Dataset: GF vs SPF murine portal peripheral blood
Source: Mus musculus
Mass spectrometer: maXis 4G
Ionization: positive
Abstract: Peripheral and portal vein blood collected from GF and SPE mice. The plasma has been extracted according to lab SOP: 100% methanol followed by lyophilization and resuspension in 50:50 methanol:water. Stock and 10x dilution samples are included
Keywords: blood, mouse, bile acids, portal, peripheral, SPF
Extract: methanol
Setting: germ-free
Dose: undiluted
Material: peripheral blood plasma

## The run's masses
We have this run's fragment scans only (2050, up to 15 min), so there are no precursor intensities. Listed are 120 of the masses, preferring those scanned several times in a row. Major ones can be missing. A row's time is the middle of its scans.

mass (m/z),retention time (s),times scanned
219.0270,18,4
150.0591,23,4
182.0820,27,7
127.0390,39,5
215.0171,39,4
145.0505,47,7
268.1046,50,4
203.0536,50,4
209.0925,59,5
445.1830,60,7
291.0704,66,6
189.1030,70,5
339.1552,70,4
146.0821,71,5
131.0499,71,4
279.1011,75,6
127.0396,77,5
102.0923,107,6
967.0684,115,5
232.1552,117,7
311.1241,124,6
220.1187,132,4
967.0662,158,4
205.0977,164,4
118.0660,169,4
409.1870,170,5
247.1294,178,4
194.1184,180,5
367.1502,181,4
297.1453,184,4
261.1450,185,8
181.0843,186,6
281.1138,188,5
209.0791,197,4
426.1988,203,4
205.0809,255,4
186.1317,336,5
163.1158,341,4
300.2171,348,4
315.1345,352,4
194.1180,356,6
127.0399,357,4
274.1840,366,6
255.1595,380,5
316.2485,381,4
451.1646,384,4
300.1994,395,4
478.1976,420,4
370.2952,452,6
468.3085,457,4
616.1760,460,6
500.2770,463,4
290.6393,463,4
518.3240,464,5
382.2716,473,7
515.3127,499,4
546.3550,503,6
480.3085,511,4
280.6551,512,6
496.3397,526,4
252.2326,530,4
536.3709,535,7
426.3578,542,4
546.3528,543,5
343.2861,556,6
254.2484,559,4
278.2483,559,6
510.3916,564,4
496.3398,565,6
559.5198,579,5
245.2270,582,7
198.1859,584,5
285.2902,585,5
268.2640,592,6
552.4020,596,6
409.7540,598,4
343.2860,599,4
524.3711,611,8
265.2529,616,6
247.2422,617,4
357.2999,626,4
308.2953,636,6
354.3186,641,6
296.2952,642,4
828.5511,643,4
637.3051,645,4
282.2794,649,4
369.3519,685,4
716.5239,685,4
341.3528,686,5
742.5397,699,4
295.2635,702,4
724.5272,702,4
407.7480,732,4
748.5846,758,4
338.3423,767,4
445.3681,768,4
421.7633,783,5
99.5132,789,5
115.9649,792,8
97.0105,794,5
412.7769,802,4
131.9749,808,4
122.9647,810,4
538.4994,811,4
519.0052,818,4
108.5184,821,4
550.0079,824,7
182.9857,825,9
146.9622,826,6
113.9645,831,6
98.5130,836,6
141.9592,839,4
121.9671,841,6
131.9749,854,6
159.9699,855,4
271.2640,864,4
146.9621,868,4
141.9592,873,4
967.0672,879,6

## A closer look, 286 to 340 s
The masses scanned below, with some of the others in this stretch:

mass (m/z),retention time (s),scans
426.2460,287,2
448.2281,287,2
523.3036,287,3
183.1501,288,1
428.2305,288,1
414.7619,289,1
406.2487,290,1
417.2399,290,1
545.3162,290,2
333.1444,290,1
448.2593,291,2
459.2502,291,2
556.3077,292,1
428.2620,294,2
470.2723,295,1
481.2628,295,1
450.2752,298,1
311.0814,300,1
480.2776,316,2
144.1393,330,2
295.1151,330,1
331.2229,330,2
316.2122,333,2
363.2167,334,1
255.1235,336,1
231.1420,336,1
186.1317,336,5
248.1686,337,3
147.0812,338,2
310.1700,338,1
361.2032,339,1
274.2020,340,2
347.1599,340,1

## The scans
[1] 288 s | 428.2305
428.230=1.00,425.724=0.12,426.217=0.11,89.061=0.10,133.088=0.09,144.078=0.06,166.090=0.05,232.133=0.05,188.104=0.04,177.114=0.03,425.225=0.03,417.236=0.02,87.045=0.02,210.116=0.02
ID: Fragments with one fitting formula: 89.061 C4H9O2+, 87.045 C4H7O2+. Commonly read as 89.061 (polyethylene glycol unit), though other structures fit. Formula: undetermined. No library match.

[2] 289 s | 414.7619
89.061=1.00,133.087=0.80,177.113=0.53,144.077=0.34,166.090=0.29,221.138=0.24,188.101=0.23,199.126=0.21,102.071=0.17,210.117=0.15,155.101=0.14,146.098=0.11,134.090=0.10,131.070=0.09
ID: Fragments with one fitting formula: 144.077 C5H10N3O2+, 133.087 C6H13O3+, 89.061 C4H9O2+. Commonly read as 133.087 (polyethylene glycol unit), 89.061 (polyethylene glycol unit), though other structures fit. Formula: undetermined. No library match.

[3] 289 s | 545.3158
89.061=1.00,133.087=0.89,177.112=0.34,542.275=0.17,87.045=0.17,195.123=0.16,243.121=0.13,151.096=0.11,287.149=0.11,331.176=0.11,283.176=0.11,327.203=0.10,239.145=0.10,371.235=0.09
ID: Best ion formula, uncertain: C24H49O13+. A better scan would help confirm this.
Fragment ions: 327.203 = C14H31O8+ | 283.176 = C12H27O7+ | 239.145 = C17H19O+ | 195.123 = C8H19O5+ | 177.112 = C8H17O4+ | 133.087 = C6H13O3+ | 89.061 = C4H9O2+ | 87.045 = C4H7O2+

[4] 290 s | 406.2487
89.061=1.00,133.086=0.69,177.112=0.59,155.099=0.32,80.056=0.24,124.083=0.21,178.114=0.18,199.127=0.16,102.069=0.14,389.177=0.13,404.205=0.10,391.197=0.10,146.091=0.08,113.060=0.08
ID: Fragments with one fitting formula: 113.060 C6H9O2+, 89.061 C4H9O2+. Commonly read as 89.061 (polyethylene glycol unit), though other structures fit. Formula: undetermined. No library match.

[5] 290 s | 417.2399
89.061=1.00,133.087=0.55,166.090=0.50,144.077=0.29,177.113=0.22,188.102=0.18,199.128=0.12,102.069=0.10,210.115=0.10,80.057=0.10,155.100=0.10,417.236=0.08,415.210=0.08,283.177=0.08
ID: Fragments with one fitting formula: 144.077 C5H10N3O2+, 133.087 C6H13O3+. Commonly read as 133.087 (polyethylene glycol unit), though other structures fit. Formula: undetermined. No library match.

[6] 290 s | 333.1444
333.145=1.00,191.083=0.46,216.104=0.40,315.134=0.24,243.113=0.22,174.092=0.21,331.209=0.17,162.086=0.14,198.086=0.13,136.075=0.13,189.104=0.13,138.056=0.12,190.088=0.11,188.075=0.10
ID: Best ion formula, uncertain: C17H21N2O5+.
Fragment ions: 333.145 = C17H21N2O5+ precursor | 243.113 = C14H15N2O2+ (C3H6O3 lost) | 216.104 = C13H14NO2+ | 191.083 = C10H11N2O2+ | 190.088 = C11H12NO2+ | 189.104 = C11H13N2O+ | 174.092 = C11H12NO+ | 138.056 = C7H8NO2+

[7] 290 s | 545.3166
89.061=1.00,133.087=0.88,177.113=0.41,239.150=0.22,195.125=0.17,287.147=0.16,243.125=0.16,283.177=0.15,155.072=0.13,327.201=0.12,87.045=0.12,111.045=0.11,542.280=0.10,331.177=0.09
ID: Best ion formula, uncertain: C24H49O13+. A better scan would help confirm this.
Fragment ions: 283.177 = C12H27O7+ | 243.125 = C12H19O5+ | 239.150 = C10H23O6+ | 177.113 = C8H17O4+ | 155.072 = C8H11O3+ | 133.087 = C6H13O3+ | 111.045 = C6H7O2+ | 89.061 = C4H9O2+ | 87.045 = C4H7O2+

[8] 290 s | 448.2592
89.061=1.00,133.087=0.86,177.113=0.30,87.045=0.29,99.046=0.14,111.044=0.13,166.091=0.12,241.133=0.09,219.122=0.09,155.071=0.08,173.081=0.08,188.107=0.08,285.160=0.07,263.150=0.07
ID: Fragments with one fitting formula: 155.071 C8H11O3+, 133.087 C6H13O3+, 89.061 C4H9O2+, 87.045 C4H7O2+. Commonly read as 133.087 (polyethylene glycol unit), 89.061 (polyethylene glycol unit), though other structures fit. Formula: undetermined. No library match.

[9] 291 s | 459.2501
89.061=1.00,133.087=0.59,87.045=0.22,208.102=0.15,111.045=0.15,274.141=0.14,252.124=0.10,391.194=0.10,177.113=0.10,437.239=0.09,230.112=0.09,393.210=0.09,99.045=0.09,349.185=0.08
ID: Fragments with one fitting formula: 133.087 C6H13O3+, 111.045 C6H7O2+, 99.045 C5H7O2+, 89.061 C4H9O2+, 87.045 C4H7O2+. Commonly read as 133.087 (polyethylene glycol unit), 89.061 (polyethylene glycol unit), though other structures fit. Formula: undetermined. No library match.

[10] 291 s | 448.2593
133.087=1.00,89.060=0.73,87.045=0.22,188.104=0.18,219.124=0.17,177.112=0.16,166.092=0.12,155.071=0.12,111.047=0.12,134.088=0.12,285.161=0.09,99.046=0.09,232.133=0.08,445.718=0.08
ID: Fragments with one fitting formula: 155.071 C8H11O3+, 133.087 C6H13O3+, 89.060 C4H9O2+, 87.045 C4H7O2+. Commonly read as 133.087 (polyethylene glycol unit), 89.060 (polyethylene glycol unit), though other structures fit. Formula: undetermined. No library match.

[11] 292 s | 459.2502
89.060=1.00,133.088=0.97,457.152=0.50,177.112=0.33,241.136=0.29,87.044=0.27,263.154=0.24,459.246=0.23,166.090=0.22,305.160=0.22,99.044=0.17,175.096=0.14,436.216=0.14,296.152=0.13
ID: Fragments with one fitting formula: 89.060 C4H9O2+, 87.044 C4H7O2+. Commonly read as 89.060 (polyethylene glycol unit), though other structures fit. Formula: undetermined. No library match.

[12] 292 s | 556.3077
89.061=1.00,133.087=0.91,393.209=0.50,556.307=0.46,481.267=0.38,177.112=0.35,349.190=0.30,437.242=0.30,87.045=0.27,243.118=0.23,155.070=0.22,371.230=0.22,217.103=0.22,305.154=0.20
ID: Fragments with one fitting formula: 133.087 C6H13O3+, 87.045 C4H7O2+. Commonly read as 133.087 (polyethylene glycol unit), though other structures fit. Formula: undetermined. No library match.

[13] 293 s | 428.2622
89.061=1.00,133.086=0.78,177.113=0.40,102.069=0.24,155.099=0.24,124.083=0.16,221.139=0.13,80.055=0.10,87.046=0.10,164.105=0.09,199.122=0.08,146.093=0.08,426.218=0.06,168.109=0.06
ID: Fragments with one fitting formula: 146.093 C5H12N3O2+, 89.061 C4H9O2+. Commonly read as 89.061 (polyethylene glycol unit), though other structures fit. Formula: undetermined. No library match.

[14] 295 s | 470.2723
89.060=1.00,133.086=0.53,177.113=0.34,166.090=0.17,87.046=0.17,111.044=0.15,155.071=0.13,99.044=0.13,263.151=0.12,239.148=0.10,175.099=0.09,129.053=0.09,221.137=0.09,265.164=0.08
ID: Fragments with one fitting formula: 155.071 C8H11O3+, 89.060 C4H9O2+. Commonly read as 89.060 (polyethylene glycol unit), though other structures fit. Formula: undetermined. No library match.

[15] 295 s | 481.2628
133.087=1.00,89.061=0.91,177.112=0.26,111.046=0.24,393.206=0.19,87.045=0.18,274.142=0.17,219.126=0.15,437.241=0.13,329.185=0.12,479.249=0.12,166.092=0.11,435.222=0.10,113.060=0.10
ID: Likely decaethylene glycol, OCCOCCOCCOCCOCCOCCOCCOCCOCCOCCO (C20H42O11, [M+Na]+).
Fragment ions: 435.222 = C18H36NaO10+ (C2H6O lost) | 177.112 = C8H17O4+ from *CCOCCOCCOCCO | 133.087 = C6H13O3+ from *CCOCCOCCO | 113.060 = C6H9O2+ | 111.046 = C6H7O2+ | 89.061 = C4H9O2+ from *CCOCCO | 87.045 = C4H7O2+
Structure candidates for C20H42O11 [M+Na]+, most likely first: decaethylene glycol, OCCOCCOCCOCCOCCOCCOCCOCCOCCOCCO 0.85 | not listed 0.15

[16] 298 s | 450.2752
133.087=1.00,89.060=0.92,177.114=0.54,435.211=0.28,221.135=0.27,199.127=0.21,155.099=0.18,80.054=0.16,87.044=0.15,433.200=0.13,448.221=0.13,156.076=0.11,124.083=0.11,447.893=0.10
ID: Fragments with one fitting formula: 133.087 C6H13O3+, 89.060 C4H9O2+. Commonly read as 133.087 (polyethylene glycol unit), 89.060 (polyethylene glycol unit), though other structures fit. Formula: undetermined. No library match.

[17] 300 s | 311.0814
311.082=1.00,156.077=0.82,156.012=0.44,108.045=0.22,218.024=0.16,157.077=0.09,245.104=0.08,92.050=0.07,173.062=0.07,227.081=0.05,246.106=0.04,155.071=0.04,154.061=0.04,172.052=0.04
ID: Likely Sulfadimethoxine, COc1cc(NS(=O)(=O)c2ccc(N)cc2)nc(OC)n1 (C12H14N4O4S, [M+H]+). Likely class: Benzene and substituted derivatives.
Fragment ions: 311.082 = C12H15N4O4S+ precursor | 245.104 = C12H13N4O2+ (H2O2S lost) | 218.024 = C6H8N3O4S+ from *S(=O)(=O)Nc1cc(OC)nc(OC)n1 | 172.052 = C9H6N3O+ | 157.077 = C10H9N2+ | 156.077 = C6H10N3O2+ from *Nc1cc(OC)nc(OC)n1 | 156.012 = C6H6NO2S+ from *S(=O)(=O)c1ccc(N)cc1 | 155.071 = C8H11O3+ | 108.045 = C6H6NO+ | 92.050 = C6H6N+ from *c1ccc(N)cc1
Structure candidates for C12H14N4O4S [M+H]+, most likely first: Sulfadimethoxine, COc1cc(NS(=O)(=O)c2ccc(N)cc2)nc(OC)n1 0.77 | sulphamoprine, COc1cc(OC)nc(NS(=O)(=O)c2ccc(N)cc2)n1 0.09 | Sulfadoxine, COc1ncnc(NS(=O)(=O)c2ccc(N)cc2)c1OC 0.05 | not listed 0.09

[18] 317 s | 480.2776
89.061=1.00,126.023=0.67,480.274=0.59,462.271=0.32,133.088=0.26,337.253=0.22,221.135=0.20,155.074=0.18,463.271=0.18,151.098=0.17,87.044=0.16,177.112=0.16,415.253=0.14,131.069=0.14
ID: Fragments with one fitting formula: 87.044 C4H7O2+. Formula: undetermined. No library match.

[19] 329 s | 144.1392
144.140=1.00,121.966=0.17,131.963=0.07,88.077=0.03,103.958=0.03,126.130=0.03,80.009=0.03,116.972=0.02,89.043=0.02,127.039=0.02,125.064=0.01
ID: Mass differences fit H2O to 126.130, C4H8 to 88.077. Fragments with one fitting formula: 88.077 C4H10NO+. Formula: undetermined. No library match.

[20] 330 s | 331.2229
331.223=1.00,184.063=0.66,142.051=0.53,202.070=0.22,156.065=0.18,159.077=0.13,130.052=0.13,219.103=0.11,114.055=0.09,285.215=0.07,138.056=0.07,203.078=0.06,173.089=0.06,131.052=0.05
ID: Best ion formula, uncertain: C16H31N2O5+. This spectrum alone may not be enough to confirm it.

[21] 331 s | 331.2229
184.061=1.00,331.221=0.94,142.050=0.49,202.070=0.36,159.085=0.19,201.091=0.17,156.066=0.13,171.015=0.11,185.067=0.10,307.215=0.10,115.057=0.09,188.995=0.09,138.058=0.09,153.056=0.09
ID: Fragments with one fitting formula: 142.050 C6H8NO3+. Formula: undetermined. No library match.

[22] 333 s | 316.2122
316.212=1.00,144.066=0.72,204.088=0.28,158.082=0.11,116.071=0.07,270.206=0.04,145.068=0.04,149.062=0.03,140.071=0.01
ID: Tentative formulas, best first: C16H30NO5+, score 0.91. Top candidate: [M+H]+ of C16H29NO5. Assuming C16H30NO5+: assigned ions: 204.088 C8H14NO5+, 158.082 C7H12NO3+, 144.066 C6H10NO3+, 116.071 C5H10NO2+. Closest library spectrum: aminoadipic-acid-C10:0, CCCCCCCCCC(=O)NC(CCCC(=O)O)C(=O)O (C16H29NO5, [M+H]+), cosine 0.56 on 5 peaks; too weak to name it.

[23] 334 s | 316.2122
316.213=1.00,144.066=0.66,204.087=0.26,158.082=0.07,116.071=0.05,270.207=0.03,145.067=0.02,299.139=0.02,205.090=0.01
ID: C16H30NO5+; most likely C16H29NO5 as [M+H]+. No structure assigned. Likely class: Carboxylic acids and derivatives.
Fragment ions: 316.213 = C16H30NO5+ precursor | 270.207 = C15H28NO3+ (CH2O2 lost) | 204.087 = C8H14NO5+ | 158.082 = C7H12NO3+ | 144.066 = C6H10NO3+ | 116.071 = C5H10NO2+

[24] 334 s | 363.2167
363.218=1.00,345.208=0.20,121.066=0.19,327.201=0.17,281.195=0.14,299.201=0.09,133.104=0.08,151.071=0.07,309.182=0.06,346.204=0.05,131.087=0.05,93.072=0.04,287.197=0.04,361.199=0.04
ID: C21H31O5+; most likely C21H30O5 as [M+H]+. No structure assigned.

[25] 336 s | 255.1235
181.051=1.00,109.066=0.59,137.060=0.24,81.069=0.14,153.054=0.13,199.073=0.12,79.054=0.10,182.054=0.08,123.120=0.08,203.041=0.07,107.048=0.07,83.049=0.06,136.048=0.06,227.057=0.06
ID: Best ion formula, uncertain: C13H19O5+. A better scan would help confirm this.
Fragment ions: 181.051 = C9H9O4+ (C4H10O lost) | 137.060 = C8H9O2+ | 109.066 = C7H9O+ | 83.049 = C5H7O+ | 81.069 = C6H9+

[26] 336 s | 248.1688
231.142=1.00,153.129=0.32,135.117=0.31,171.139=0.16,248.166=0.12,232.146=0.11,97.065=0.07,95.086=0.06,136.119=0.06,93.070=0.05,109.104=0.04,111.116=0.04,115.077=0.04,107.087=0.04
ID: Best ion formula, uncertain: C12H26NO2S+.
Fragment ions: 248.166 = C12H26NO2S+ precursor | 231.142 = C12H23O2S+ (NH3 lost) | 171.139 = C10H19O2+ (C2H7NS lost) | 153.129 = C10H17O+ | 135.117 = C10H15+ | 97.065 = C6H9O+ | 95.086 = C7H11+ | 93.070 = C7H9+

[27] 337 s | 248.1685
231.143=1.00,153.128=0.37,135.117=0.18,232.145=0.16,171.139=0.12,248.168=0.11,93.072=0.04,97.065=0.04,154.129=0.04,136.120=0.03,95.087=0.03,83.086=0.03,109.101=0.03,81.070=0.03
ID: Best ion formula, uncertain: C12H26NO2S+.
Fragment ions: 248.168 = C12H26NO2S+ precursor | 231.143 = C12H23O2S+ (NH3 lost) | 171.139 = C10H19O2+ (C2H7NS lost) | 153.128 = C10H17O+ | 135.117 = C10H15+ | 97.065 = C6H9O+

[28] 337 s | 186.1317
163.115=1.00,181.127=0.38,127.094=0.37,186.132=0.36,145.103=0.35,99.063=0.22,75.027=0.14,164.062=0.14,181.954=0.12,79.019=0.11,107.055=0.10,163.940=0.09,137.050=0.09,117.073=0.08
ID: Formula: undetermined. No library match.

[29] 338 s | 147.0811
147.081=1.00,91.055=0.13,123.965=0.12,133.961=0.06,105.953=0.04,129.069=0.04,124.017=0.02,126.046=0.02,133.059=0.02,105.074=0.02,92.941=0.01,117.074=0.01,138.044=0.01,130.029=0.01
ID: C10H11O+; most likely C10H10O as [M+H]+. No structure assigned.

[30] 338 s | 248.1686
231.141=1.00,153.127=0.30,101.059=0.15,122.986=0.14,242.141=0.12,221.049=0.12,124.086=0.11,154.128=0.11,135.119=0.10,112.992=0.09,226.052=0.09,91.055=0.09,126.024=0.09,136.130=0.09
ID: Best ion formula, uncertain: C12H26NO2S+. A better scan would help confirm this.

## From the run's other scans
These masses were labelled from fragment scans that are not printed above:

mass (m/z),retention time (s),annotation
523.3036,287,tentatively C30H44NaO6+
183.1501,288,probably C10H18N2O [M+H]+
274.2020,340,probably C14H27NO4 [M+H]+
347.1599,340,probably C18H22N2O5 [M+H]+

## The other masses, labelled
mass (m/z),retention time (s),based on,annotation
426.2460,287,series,"probably an ethoxylated polymer, one of a series 44.026 Da apart in neutral mass"
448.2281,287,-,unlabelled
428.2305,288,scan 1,unlabelled
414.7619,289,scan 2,unlabelled
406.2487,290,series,"probably an ethoxylated polymer, one of a series 44.026 Da apart in neutral mass"
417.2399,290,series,"probably an ethoxylated polymer, one of a series 44.026 Da apart in neutral mass"
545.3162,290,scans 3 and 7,tentatively C24H49O13+
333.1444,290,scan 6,tentatively C17H21N2O5+
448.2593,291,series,"probably an ethoxylated polymer, one of a series 44.026 Da apart in neutral mass"
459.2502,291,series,"probably an ethoxylated polymer, one of a series 44.026 Da apart in neutral mass"
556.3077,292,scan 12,unlabelled
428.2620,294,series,"probably an ethoxylated polymer, one of a series 44.026 Da apart in neutral mass"
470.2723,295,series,"probably an ethoxylated polymer, one of a series 44.026 Da apart in neutral mass"
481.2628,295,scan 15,"likely decaethylene glycol, C20H42O11 [M+Na]+, usually a lab contaminant"
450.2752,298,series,"probably an ethoxylated polymer, one of a series 44.026 Da apart in neutral mass"
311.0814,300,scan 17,"likely Sulfadimethoxine, C12H14N4O4S [M+H]+, often an added standard"
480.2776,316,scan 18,unlabelled
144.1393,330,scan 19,unlabelled
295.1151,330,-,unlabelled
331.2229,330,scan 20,tentatively C16H31N2O5+
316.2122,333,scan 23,probably C16H29NO5 [M+H]+
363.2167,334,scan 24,probably C21H30O5 [M+H]+
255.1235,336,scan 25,tentatively C13H19O5+
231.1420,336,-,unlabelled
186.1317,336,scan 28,unlabelled
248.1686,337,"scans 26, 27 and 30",tentatively C12H26NO2S+
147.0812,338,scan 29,probably C10H10O [M+H]+
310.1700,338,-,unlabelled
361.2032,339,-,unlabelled